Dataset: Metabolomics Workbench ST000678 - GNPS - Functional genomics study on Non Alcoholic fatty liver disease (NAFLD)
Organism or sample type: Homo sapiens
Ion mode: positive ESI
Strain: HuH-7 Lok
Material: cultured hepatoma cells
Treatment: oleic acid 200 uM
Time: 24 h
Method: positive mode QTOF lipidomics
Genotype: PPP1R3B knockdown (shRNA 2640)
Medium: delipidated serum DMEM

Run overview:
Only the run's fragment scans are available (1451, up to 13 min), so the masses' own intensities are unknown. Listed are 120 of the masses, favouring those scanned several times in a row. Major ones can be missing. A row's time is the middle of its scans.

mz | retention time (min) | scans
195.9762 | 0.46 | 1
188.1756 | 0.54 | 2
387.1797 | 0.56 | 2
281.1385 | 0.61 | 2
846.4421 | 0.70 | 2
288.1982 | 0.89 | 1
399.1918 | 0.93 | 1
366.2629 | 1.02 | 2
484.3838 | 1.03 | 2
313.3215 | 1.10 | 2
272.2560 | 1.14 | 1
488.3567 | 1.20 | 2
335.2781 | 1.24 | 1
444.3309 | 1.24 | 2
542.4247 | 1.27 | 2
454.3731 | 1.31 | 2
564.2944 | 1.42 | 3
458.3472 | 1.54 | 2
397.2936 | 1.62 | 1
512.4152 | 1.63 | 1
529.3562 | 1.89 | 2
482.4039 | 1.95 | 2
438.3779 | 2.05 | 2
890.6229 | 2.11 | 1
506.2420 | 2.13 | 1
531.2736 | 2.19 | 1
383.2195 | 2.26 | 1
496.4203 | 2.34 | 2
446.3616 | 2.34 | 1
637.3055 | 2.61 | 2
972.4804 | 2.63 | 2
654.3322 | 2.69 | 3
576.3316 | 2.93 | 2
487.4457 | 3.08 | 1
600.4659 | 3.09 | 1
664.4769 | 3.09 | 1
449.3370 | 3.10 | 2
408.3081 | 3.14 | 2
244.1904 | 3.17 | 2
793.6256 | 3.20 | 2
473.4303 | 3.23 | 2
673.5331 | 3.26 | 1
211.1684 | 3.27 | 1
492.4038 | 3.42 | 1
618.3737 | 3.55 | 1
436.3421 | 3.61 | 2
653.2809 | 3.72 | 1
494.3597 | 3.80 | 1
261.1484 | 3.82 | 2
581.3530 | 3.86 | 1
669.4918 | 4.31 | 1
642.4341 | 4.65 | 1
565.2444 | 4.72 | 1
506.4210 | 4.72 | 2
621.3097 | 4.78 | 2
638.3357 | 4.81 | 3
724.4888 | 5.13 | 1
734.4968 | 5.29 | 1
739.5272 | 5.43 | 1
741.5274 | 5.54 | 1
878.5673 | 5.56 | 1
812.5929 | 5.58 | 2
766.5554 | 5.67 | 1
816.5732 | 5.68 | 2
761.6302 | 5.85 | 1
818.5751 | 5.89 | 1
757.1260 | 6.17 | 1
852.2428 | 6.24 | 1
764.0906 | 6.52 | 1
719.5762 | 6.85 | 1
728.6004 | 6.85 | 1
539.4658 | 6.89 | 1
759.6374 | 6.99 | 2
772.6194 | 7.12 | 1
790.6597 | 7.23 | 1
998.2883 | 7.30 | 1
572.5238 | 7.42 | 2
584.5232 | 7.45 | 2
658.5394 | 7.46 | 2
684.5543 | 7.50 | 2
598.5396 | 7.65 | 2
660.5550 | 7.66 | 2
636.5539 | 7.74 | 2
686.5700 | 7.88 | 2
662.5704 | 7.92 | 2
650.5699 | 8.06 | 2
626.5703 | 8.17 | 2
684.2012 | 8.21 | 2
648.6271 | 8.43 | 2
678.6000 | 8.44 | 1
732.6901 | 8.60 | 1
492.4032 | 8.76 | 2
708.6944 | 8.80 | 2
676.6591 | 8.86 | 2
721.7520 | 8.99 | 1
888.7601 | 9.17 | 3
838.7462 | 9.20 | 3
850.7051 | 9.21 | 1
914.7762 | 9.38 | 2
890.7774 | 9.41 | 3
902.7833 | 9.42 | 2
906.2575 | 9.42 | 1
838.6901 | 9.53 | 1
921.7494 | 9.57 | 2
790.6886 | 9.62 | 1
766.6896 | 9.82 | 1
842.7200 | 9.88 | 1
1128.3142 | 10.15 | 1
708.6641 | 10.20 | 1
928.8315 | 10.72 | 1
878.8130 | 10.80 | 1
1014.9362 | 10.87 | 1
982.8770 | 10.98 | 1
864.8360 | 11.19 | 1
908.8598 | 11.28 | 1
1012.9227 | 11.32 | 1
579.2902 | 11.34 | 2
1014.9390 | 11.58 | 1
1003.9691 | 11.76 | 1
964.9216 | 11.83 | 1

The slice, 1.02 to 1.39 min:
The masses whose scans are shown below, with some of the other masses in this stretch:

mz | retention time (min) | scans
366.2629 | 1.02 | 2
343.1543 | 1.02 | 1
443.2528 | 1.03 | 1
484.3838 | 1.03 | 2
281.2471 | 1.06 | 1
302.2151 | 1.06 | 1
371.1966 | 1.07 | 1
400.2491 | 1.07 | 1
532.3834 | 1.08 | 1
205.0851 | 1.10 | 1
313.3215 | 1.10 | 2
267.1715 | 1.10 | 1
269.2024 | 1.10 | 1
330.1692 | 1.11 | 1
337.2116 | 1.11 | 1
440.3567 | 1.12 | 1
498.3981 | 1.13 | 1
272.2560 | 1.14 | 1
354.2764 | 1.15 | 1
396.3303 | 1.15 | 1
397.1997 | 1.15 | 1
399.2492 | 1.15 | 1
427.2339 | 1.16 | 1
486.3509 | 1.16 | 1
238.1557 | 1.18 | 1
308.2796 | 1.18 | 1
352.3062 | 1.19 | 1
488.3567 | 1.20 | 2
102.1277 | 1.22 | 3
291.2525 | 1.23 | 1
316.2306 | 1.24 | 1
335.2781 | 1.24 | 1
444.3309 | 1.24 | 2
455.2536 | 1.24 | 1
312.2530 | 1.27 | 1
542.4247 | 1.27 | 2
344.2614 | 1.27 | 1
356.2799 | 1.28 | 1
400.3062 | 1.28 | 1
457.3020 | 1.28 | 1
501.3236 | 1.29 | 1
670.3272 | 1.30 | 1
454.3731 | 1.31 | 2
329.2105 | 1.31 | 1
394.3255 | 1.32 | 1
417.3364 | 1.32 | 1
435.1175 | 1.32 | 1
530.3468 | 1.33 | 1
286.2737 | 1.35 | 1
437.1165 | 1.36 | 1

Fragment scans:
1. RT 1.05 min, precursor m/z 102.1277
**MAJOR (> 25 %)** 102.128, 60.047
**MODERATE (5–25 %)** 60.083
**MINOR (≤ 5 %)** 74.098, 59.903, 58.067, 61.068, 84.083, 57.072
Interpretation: Ion formula probably C6H16N+.

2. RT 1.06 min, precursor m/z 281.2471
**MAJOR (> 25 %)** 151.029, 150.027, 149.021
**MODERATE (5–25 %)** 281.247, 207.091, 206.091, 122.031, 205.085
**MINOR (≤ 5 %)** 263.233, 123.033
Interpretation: Ion formula probably C18H33O2+. Another ion of the same compound would help confirm this. Much of the strong signal is not assigned to this ion.

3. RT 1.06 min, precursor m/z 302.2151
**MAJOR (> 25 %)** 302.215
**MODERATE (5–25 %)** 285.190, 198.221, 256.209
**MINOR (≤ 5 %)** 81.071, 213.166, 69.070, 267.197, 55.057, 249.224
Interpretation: Ion C16H32NO2S+, likely [M+H]+ of C16H31NO2S; structure open. (p = 0.85). Likely class: Carboxylic acids and derivatives.
Candidates for C16H31NO2S [M+H]+, with the chance of each:
  2-dodecyl-1,3-thiazolidine-4-carboxylic acid, CCCCCCCCCCCCC1NC(C(=O)O)CS1: 0.46
  2-undecyl-1,3-thiazinane-4-carboxylic acid, CCCCCCCCCCCC1NC(C(=O)O)CCS1: 0.05
  none of these: 0.49
Fragment ions:
  69.070 C5H9+
  81.071 C6H9+
  198.221 C13H28N+ (loss of C3H4O2S)
  213.166 C13H25S+ (loss of C3H7NO2)
  256.209 C15H30NS+ (loss of CH2O2)
  285.190 C16H29O2S+ (loss of NH3)
  302.215 C16H32NO2S+ precursor

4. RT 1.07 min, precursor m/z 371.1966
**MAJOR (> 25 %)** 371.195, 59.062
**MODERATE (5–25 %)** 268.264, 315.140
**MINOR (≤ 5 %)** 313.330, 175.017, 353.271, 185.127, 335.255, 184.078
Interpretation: Ion formula probably C21H27N2O4+. Another ion of the same compound would help confirm this.

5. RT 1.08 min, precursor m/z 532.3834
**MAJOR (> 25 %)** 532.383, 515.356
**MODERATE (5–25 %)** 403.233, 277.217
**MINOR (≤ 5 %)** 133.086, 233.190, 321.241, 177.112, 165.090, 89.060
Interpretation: [M+NH4]+ of C28H50O8, probably CC(C)(C)CC(C)(C)c1ccc(OCCOCCOCCOCCOCCOCCOCCO)cc1. (p = 0.73). Likely class: Benzene and substituted derivatives.
Candidates for C28H50O8 [M+NH4]+, with the chance of each:
  CC(C)(C)CC(C)(C)c1ccc(OCCOCCOCCOCCOCCOCCOCCO)cc1: 0.73
  CCCCCC(C)(C)c1ccc(OCCOCCOCCOCCOCCOCCOCCO)cc1: 0.03
  none of these: 0.24
Fragment ions:
  165.090 C10H13O2+
  233.190 C16H25O+ (*CCOc1ccc(C(C)(C)CC(C)(C)C)cc1)
  277.217 C18H29O2+ (*CCOCCOc1ccc(C(C)(C)CC(C)(C)C)cc1)
  403.233 C20H35O8+ (*c1ccc(OCCOCCOCCOCCOCCOCCOCCO)cc1)
  515.356 C28H51O8+ (loss of NH3)
  532.383 C28H54NO8+ precursor

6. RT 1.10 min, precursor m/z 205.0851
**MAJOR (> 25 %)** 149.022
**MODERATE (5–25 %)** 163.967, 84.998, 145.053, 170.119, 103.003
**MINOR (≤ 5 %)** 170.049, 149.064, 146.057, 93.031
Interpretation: [M+H-H2O]+ of C12H14O4; best candidate, uncertain: Monobutyl phthalate, CCCCOC(=O)c1ccccc1C(=O)O. (p = 0.53). Likely class: Benzene and substituted derivatives. This scan alone may not settle the call.
Candidates for C12H14O4 [M+H-H2O]+, with the chance of each:
  Monobutyl phthalate, CCCCOC(=O)c1ccccc1C(=O)O: 0.53
  none of these: 0.47
Fragment ions:
  149.022 C8H5O3+ (loss of C4H8)

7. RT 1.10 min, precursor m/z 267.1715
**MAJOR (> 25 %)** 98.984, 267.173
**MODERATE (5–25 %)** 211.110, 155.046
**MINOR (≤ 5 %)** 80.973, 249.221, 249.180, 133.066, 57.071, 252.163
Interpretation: Tributyl phosphate, CCCCOP(=O)(OCCCC)OCCCC; C12H27O4P, [M+H]+. No standard was run. (p = 0.92). Likely class: Organic phosphoric acids and derivatives.
Candidates for C12H27O4P [M+H]+, with the chance of each:
  Tributyl phosphate, CCCCOP(=O)(OCCCC)OCCCC: 0.92
  none of these: 0.08
Fragment ions:
  80.973 H2O3P+ (loss of C12H26O)
  98.984 H4O4P+ (loss of C12H24)
  155.046 C4H12O4P+ (loss of C8H16)
  211.110 C8H20O4P+ (*OP(=O)(OCCCC)OCCCC)
  267.173 C12H28O4P+ precursor

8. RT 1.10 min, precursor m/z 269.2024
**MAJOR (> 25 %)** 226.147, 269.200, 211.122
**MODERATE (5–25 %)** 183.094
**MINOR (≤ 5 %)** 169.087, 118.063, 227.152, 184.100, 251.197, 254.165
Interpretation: Ion C18H25N2+, likely [M+H]+ of C18H24N2; structure open. (p = 0.97).
Candidates for C18H24N2 [M+H]+, with the chance of each:
  4-N-phenyl-1-N,4-N-di(propan-2-yl)benzene-1,4-diamine, CC(C)Nc1ccc(N(c2ccccc2)C(C)C)cc1: 0.22
  N-propan-2-yl-4-[4-(propan-2-ylamino)phenyl]aniline, CC(C)Nc1ccc(-c2ccc(NC(C)C)cc2)cc1: 0.03
  none of these: 0.75
Fragment ions:
  211.122 C14H15N2+ (loss of C4H10)
  226.147 C15H18N2+•
  269.200 C18H25N2+ precursor

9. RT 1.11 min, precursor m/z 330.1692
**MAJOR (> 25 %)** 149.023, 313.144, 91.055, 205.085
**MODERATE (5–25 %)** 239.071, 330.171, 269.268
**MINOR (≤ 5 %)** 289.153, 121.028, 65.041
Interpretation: Benzyl butyl phthalate, CCCCOC(=O)c1ccccc1C(=O)OCc1ccccc1 or a close isomer (C19H20O4, [M+NH4]+). (p = 0.99). Likely class: Benzene and substituted derivatives.
Fragment ions:
  91.055 C7H7+
  149.023 C8H5O3+ (loss of C11H19NO)
  205.085 C12H13O3+ (loss of C7H11NO)
  313.144 C19H21O4+ (loss of NH3)
  330.171 C19H24NO4+ precursor

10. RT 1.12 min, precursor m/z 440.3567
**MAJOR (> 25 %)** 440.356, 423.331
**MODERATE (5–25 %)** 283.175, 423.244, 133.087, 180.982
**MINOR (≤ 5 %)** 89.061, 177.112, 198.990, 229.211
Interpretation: [M+NH4]+ of C22H46O7; a weak lead is CCCCCCCCCCOCCOCCOCCOCCOCCOCCO or something close to it. (p = 0.53). Likely class: Organooxygen compounds.
Fragment ions:
  89.061 C4H9O2+
  133.087 C6H13O3+
  177.112 C8H17O4+
  283.175 C12H27O7+ (loss of C10H23N)
  423.331 C22H47O7+ (loss of NH3)
  440.356 C22H50NO7+ precursor

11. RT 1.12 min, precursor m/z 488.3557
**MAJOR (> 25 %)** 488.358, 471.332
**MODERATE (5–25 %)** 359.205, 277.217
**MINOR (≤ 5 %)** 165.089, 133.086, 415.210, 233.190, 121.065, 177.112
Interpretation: [M+NH4]+ of C26H46O7, probably CC(C)(C)CC(C)(C)c1ccc(OCCOCCOCCOCCOCCOCCO)cc1. (p = 0.78). Likely class: Benzene and substituted derivatives.
Candidates for C26H46O7 [M+NH4]+, with the chance of each:
  CC(C)(C)CC(C)(C)c1ccc(OCCOCCOCCOCCOCCOCCO)cc1: 0.78
  none of these: 0.22
Fragment ions:
  121.065 C8H9O+
  233.190 C16H25O+ (*CCOc1ccc(C(C)(C)CC(C)(C)C)cc1)
  359.205 C18H31O7+ (*c1ccc(OCCOCCOCCOCCOCCOCCO)cc1)
  471.332 C26H47O7+ (loss of NH3)
  488.358 C26H50NO7+ precursor

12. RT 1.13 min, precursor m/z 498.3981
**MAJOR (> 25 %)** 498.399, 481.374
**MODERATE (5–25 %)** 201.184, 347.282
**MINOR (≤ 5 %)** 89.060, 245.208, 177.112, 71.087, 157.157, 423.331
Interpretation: Ion C25H56NO8+, likely [M+NH4]+ of C25H52O8; structure open. This scan alone may not settle the call. (p = 0.76).
Candidates for C25H52O8 [M+NH4]+, with the chance of each:
  CCCCCCCCCCCOCCOCCOCCOCCOCCOCCOCCO: 0.29
  CCCCCCCCCC(C)OCCOCCOCCOCCOCCOCCOCCO (in silico): 0.04
  none of these: 0.67
Fragment ions:
  89.060 C4H9O2+
  177.112 C8H17O4+
  201.184 C12H25O2+
  423.331 C22H47O7+ (loss of C3H9NO)
  481.374 C25H53O8+ (loss of NH3)
  498.399 C25H56NO8+ precursor

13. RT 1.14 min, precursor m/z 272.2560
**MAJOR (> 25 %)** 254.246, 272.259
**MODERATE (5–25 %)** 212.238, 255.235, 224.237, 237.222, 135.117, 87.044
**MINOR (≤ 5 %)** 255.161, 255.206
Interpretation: Ion C16H34NO2+, likely [M+H]+ of C16H33NO2; structure open.

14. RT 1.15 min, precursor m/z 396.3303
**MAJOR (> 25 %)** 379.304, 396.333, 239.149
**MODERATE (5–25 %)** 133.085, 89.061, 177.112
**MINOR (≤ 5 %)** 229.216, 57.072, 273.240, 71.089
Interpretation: [M+NH4]+ of C20H42O6; a weak lead is 2-[2-[2-[2-(2-decoxyethoxy)ethoxy]ethoxy]ethoxy]ethanol, CCCCCCCCCCOCCOCCOCCOCCOCCO or something close to it. (p = 0.50). Likely class: Organooxygen compounds.
Candidates for C20H42O6 [M+NH4]+, with the chance of each:
  2-[2-[2-[2-(2-decoxyethoxy)ethoxy]ethoxy]ethoxy]ethanol, CCCCCCCCCCOCCOCCOCCOCCOCCO: 0.35
  CC(C)CCCCCCCOCCOCCOCCOCCOCCO: 0.11
  CCCCCCC(C)CCOCCOCCOCCOCCOCCO: 0.05
  CCCCC(C)CCCCOCCOCCOCCOCCOCCO: 0.05
  CCCCCCCC(C)COCCOCCOCCOCCOCCO: 0.05
  none of these: 0.39
Fragment ions:
  89.061 C4H9O2+
  133.085 C6H13O3+
  177.112 C8H17O4+
  239.149 C10H23O6+ (loss of C10H23N)
  379.304 C20H43O6+ (loss of NH3)
  396.333 C20H46NO6+ precursor

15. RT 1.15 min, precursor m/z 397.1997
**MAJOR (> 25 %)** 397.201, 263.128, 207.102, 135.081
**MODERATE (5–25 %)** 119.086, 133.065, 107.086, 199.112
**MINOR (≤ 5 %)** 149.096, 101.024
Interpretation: Ion formula probably C24H29O5+. (p = 0.58).
Candidates for C24H30O6 [M+H-H2O]+, with the chance of each:
  Dimethyldibenzylidene sorbitol, Cc1ccc(C2OC3COC(c4ccc(C)c(C)c4)OC3C(C(O)CO)O2)cc1C: 0.10
  Cc1cc(C)cc(C2OC3COC(c4cc(C)cc(C)c4)OC3C(C(O)CO)O2)c1: 0.03
  none of these: 0.87
Fragment ions:
  101.024 C4H5O3+
  107.086 C8H11+
  119.086 C9H11+
  133.065 C9H9O+
  135.081 C9H11O+
  149.096 C10H13O+
  199.112 C14H15O+ (loss of C10H14O4)
  207.102 C12H15O3+ (loss of C12H14O2)
  263.128 C15H19O4+ (loss of C9H10O)
  397.201 C24H29O5+ precursor

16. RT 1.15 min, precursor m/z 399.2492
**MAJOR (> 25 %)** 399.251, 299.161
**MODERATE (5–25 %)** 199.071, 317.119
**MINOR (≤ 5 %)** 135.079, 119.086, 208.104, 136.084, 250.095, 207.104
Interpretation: [M+H]+ of C18H39O7P; best candidate, uncertain: Tri(butoxyethyl)phosphate, CCCCOCCOP(=O)(OCCOCCCC)OCCOCCCC. This scan alone may not settle the call. (p = 0.60).
Candidates for C18H39O7P [M+H]+, with the chance of each:
  Tri(butoxyethyl)phosphate, CCCCOCCOP(=O)(OCCOCCCC)OCCOCCCC: 0.60
  none of these: 0.40
Fragment ions:
  119.086 C9H11+
  299.161 C12H28O6P+ (loss of C6H12O)
  399.251 C18H40O7P+ precursor

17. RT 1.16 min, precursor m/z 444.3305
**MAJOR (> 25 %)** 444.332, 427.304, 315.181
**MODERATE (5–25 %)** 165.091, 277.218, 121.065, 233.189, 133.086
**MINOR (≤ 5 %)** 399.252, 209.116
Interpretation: [M+NH4]+ of C24H42O6, probably CC(C)(C)CC(C)(C)c1ccc(OCCOCCOCCOCCOCCO)cc1. (p = 0.74). Likely class: Benzene and substituted derivatives.
Candidates for C24H42O6 [M+NH4]+, with the chance of each:
  CC(C)(C)CC(C)(C)c1ccc(OCCOCCOCCOCCOCCO)cc1: 0.74
  CCCCCC(C)(C)c1ccc(OCCOCCOCCOCCOCCO)cc1: 0.05
  none of these: 0.21
Fragment ions:
  121.065 C8H9O+
  165.091 C10H13O2+
  209.116 C12H17O3+
  233.189 C16H25O+ (*CCOc1ccc(C(C)(C)CC(C)(C)C)cc1)
  315.181 C16H27O6+ (*c1ccc(OCCOCCOCCOCCOCCO)cc1)
  427.304 C24H43O6+ (loss of NH3)
  444.332 C24H46NO6+ precursor

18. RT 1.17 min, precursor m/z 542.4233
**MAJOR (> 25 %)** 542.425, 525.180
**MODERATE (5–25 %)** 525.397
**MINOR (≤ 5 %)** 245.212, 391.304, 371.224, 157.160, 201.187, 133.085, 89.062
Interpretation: Ion C27H60NO9+, likely [M+NH4]+ of C27H56O9; structure open.

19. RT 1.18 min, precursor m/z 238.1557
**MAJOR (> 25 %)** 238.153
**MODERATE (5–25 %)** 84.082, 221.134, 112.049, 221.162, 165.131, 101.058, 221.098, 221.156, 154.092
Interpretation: By mass alone: 112.049 C4H6N3O+, 84.082 C5H10N+. Possible markers: 84.082 (lysine or pipecolate immonium).

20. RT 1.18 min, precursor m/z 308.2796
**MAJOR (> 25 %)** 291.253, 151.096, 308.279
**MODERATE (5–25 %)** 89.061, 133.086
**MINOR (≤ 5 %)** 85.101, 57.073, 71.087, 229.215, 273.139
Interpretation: Ion formula probably C16H38NO4+. (p = 0.69).
Candidates for C16H34O4 [M+NH4]+, with the chance of each:
  2-[2-(2-decoxyethoxy)ethoxy]ethanol, CCCCCCCCCCOCCOCCOCCO: 0.20
  2-[2-[2-(3-methylnonoxy)ethoxy]ethoxy]ethanol, CCCCCCC(C)CCOCCOCCOCCO: 0.04
  2-[2-[2-(8-methylnonoxy)ethoxy]ethoxy]ethanol, CC(C)CCCCCCCOCCOCCOCCO: 0.04
  2-[2-[2-(2-methylnonoxy)ethoxy]ethoxy]ethanol, CCCCCCCC(C)COCCOCCOCCO: 0.03
  none of these: 0.69
Fragment ions:
  85.101 C6H13+
  151.096 C6H15O4+ (loss of C10H23N)
  291.253 C16H35O4+ (loss of NH3)
  308.279 C16H38NO4+ precursor

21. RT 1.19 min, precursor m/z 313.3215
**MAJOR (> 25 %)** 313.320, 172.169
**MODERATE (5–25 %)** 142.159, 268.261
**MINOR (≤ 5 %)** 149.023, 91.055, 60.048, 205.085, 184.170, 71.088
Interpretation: Ion C19H41N2O+, likely [M+H]+ of C19H40N2O; structure open. (p = 0.87). Likely class: Carboxylic acids and derivatives.
Fragment ions:
  91.055 C7H7+
  142.159 C9H20N+ (loss of C10H21NO)
  172.169 C10H22NO+ (loss of C9H19N)
  184.170 C11H22NO+ (loss of C8H19N)
  313.320 C19H41N2O+ precursor

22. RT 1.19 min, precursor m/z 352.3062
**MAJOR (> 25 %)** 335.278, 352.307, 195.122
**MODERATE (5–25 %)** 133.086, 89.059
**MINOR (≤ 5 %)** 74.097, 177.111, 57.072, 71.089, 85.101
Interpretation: Ion C18H42NO5+, likely [M+NH4]+ of C18H38O5; structure open. (p = 0.92). Likely class: Organooxygen compounds.
Candidates for C18H38O5 [M+NH4]+, with the chance of each:
  2-[2-[2-(2-decoxyethoxy)ethoxy]ethoxy]ethanol, CCCCCCCCCCOCCOCCOCCOCCO: 0.49
  2-[2-[2-[2-(8-methylnonoxy)ethoxy]ethoxy]ethoxy]ethanol, CC(C)CCCCCCCOCCOCCOCCOCCO: 0.04
  none of these: 0.47
Fragment ions:
  195.122 C8H19O5+ (loss of C10H23N)
  335.278 C18H39O5+ (loss of NH3)
  352.307 C18H42NO5+ precursor

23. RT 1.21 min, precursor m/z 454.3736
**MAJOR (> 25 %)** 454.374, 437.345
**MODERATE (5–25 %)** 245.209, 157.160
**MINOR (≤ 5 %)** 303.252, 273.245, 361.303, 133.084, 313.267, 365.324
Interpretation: Ion C23H52NO7+, likely [M+NH4]+ of C23H48O7; structure open. (p = 0.86). Likely class: Organooxygen compounds. This scan alone may not settle the call.
Candidates for C23H48O7 [M+NH4]+, with the chance of each:
  CCCCCCCCCCCOCCOCCOCCOCCOCCOCCO: 0.31
  CCCCCCCCCCOCCOCCOCCOCCOCCOCCOC: 0.16
  none of these: 0.53
Fragment ions:
  157.160 C10H21O+
  437.345 C23H49O7+ (loss of NH3)
  454.374 C23H52NO7+ precursor

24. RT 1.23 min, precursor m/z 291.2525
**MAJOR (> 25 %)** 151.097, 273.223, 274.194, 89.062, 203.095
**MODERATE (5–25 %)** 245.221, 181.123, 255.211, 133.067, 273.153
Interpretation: Unassigned.

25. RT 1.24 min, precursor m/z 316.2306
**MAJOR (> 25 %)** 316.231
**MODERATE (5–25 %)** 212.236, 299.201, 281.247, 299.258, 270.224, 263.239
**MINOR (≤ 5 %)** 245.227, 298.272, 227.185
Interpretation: Precursor loses CH2O2 to 270.224.

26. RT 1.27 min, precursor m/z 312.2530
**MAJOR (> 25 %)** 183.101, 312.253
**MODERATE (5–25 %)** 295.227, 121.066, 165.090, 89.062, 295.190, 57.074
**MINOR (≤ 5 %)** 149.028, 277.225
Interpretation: The ion is C18H34NO3+. This scan alone may not settle the call. (p = 0.96).
Fragment ions:
  121.066 C8H9O+
  165.090 C10H13O2+
  183.101 C10H15O3+ (loss of C8H19N)
  295.227 C18H31O3+ (loss of NH3)
  312.253 C18H34NO3+ precursor

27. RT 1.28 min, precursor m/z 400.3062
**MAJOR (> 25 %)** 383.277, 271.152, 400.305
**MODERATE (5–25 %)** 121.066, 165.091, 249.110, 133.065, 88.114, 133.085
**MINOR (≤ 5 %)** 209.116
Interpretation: [M+NH4]+ of C22H38O5; best candidate, uncertain: Triton X-45(n=4), CC(C)(C)CC(C)(C)c1ccc(OCCOCCOCCOCCO)cc1. (p = 0.69). Likely class: Benzene and substituted derivatives.
Candidates for C22H38O5 [M+NH4]+, with the chance of each:
  Triton X-45(n=4), CC(C)(C)CC(C)(C)c1ccc(OCCOCCOCCOCCO)cc1: 0.69
  CCCCCC(C)(C)c1ccc(OCCOCCOCCOCCO)cc1: 0.03
  none of these: 0.28
Fragment ions:
  121.066 C8H9O+
  133.065 C9H9O+
  165.091 C10H13O2+
  209.116 C12H17O3+
  271.152 C14H23O5+ (loss of C8H19N)
  383.277 C22H39O5+ (loss of NH3)
  400.305 C22H42NO5+ precursor

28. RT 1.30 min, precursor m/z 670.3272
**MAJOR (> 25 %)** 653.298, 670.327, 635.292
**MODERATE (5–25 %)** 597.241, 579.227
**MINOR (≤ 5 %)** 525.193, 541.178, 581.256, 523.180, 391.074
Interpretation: Precursor loses H2O + NH3 to 635.292.

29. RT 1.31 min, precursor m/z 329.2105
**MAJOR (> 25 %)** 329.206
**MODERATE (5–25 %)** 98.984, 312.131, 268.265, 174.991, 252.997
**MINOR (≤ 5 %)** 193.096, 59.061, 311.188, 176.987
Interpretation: By mass alone: 59.061 C2H7N2+.

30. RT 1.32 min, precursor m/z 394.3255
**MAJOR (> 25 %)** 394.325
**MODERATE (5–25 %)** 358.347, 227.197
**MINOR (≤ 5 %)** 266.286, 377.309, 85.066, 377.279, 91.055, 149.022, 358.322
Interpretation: By mass alone: 91.055 C7H7+.

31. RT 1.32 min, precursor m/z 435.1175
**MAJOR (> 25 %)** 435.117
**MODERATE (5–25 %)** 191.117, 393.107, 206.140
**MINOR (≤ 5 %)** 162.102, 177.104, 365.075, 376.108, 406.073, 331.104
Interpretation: [M+H]+ of C18H19ClN6O5, probably CCN(CC)c1ccc(N=Nc2c(Cl)cc([N+](=O)[O-])cc2[N+](=O)[O-])c(NC(C)=O)c1. (p = 0.77). Likely class: Benzene and substituted derivatives.
Candidates for C18H19ClN6O5 [M+H]+, with the chance of each:
  CCN(CC)c1ccc(N=Nc2c(Cl)cc([N+](=O)[O-])cc2[N+](=O)[O-])c(NC(C)=O)c1: 0.77
  none of these: 0.23
Fragment ions:
  162.102 C9H12N3+
  206.140 C10H16N5+
  365.075 C14H14ClN6O4+ (loss of C4H6O)
  393.107 C16H18ClN6O4+ (loss of C2H2O)
  435.117 C18H20ClN6O5+ precursor

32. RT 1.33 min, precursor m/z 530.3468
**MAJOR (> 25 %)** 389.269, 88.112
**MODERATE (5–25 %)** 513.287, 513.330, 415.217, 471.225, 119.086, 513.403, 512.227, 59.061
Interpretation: By mass alone: 119.086 C9H11+, 88.112 C5H14N+, 59.061 C2H7N2+.

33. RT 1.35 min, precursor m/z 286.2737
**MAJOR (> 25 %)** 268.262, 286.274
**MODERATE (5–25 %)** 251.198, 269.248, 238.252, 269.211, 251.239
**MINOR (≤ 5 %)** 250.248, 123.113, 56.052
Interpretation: Ion C17H36NO2+, likely [M+H]+ of C17H35NO2; structure open. (p = 0.94).
Fragment ions:
  238.252 C16H32N+ (loss of CH4O2)
  251.239 C17H31O+ (loss of H2O + NH3)
  268.262 C17H34NO+ (loss of H2O)
  269.248 C17H33O2+ (loss of NH3)
  286.274 C17H36NO2+ precursor

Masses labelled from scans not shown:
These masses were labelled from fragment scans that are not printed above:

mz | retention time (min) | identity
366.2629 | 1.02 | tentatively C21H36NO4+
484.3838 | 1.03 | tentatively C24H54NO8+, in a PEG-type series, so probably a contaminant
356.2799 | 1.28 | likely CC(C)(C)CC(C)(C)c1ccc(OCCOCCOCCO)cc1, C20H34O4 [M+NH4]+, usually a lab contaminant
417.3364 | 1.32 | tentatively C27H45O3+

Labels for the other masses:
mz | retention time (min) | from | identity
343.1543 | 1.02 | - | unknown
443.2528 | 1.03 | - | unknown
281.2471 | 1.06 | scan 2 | tentatively C18H33O2+ (the spectrum may be mixed)
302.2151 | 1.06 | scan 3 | probably C16H31NO2S [M+H]+
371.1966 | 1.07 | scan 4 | tentatively C21H27N2O4+
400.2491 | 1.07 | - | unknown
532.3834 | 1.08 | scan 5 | likely CC(C)(C)CC(C)(C)c1ccc(OCCOCCOCCOCCOCCOCCOCCO)cc1, C28H50O8 [M+NH4]+, usually a lab contaminant
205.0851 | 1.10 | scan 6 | tentatively Monobutyl phthalate, C12H14O4 [M+H-H2O]+, usually a lab contaminant
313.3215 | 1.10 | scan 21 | probably C19H40N2O [M+H]+
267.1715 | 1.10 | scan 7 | Tributyl phosphate, C12H27O4P [M+H]+, usually a lab contaminant
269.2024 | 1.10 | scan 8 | probably C18H24N2 [M+H]+
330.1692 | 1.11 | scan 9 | Benzyl butyl phthalate or an isomer, C19H20O4 [M+NH4]+, usually a lab contaminant
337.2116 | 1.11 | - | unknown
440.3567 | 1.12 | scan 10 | tentatively CCCCCCCCCCOCCOCCOCCOCCOCCOCCO or an isomer, C22H46O7 [M+NH4]+, usually a lab contaminant
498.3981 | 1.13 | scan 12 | probably C25H52O8 [M+NH4]+
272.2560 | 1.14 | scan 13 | probably C16H33NO2 [M+H]+
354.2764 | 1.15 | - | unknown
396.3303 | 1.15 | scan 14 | tentatively 2-[2-[2-[2-(2-decoxyethoxy)ethoxy]ethoxy]ethoxy]ethanol or an isomer, C20H42O6 [M+NH4]+, usually a lab contaminant
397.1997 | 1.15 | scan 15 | tentatively C24H29O5+
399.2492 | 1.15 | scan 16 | tentatively Tri(butoxyethyl)phosphate, C18H39O7P [M+H]+, usually a lab contaminant
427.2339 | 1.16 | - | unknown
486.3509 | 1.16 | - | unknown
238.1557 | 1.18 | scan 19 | unknown
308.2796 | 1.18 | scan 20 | tentatively C16H38NO4+, in a PEG-type series, so probably a contaminant
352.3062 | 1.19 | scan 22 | probably C18H38O5 [M+NH4]+, in a PEG-type series, so probably a contaminant
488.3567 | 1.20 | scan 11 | likely CC(C)(C)CC(C)(C)c1ccc(OCCOCCOCCOCCOCCOCCO)cc1, C26H46O7 [M+NH4]+, usually a lab contaminant
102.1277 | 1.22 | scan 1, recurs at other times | tentatively C6H16N+ (perhaps background, or a peak's tail)
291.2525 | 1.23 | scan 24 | unknown
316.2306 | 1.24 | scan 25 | unknown
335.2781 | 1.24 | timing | probably [M+H]+ of the molecule that gives 352.3062 (C18H38O5), in a PEG-type series, so probably a contaminant
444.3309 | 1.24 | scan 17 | likely CC(C)(C)CC(C)(C)c1ccc(OCCOCCOCCOCCOCCO)cc1, C24H42O6 [M+NH4]+, usually a lab contaminant
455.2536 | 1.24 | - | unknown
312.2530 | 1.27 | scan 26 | probably C18H34NO3+, in a PEG-type series, so probably a contaminant
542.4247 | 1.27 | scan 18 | probably C27H56O9 [M+NH4]+
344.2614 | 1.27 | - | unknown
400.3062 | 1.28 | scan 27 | tentatively Triton X-45(n=4), C22H38O5 [M+NH4]+, usually a lab contaminant
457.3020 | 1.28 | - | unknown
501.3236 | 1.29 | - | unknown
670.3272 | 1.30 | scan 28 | unknown
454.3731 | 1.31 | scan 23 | probably C23H48O7 [M+NH4]+
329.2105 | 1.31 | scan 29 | unknown
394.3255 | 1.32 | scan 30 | unknown
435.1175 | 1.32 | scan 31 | likely CCN(CC)c1ccc(N=Nc2c(Cl)cc([N+](=O)[O-])cc2[N+](=O)[O-])c(NC(C)=O)c1, C18H19ClN6O5 [M+H]+, usually a lab contaminant
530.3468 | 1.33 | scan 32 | unknown
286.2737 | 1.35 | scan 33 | probably C17H35NO2 [M+H]+
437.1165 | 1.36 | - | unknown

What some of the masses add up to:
- At 1.19 min, 2 masses probably come from one molecule, C18H38O5, in a PEG-type series, so probably a contaminant: 352.3062 [M+NH4]+ and 335.2781 [M+H]+.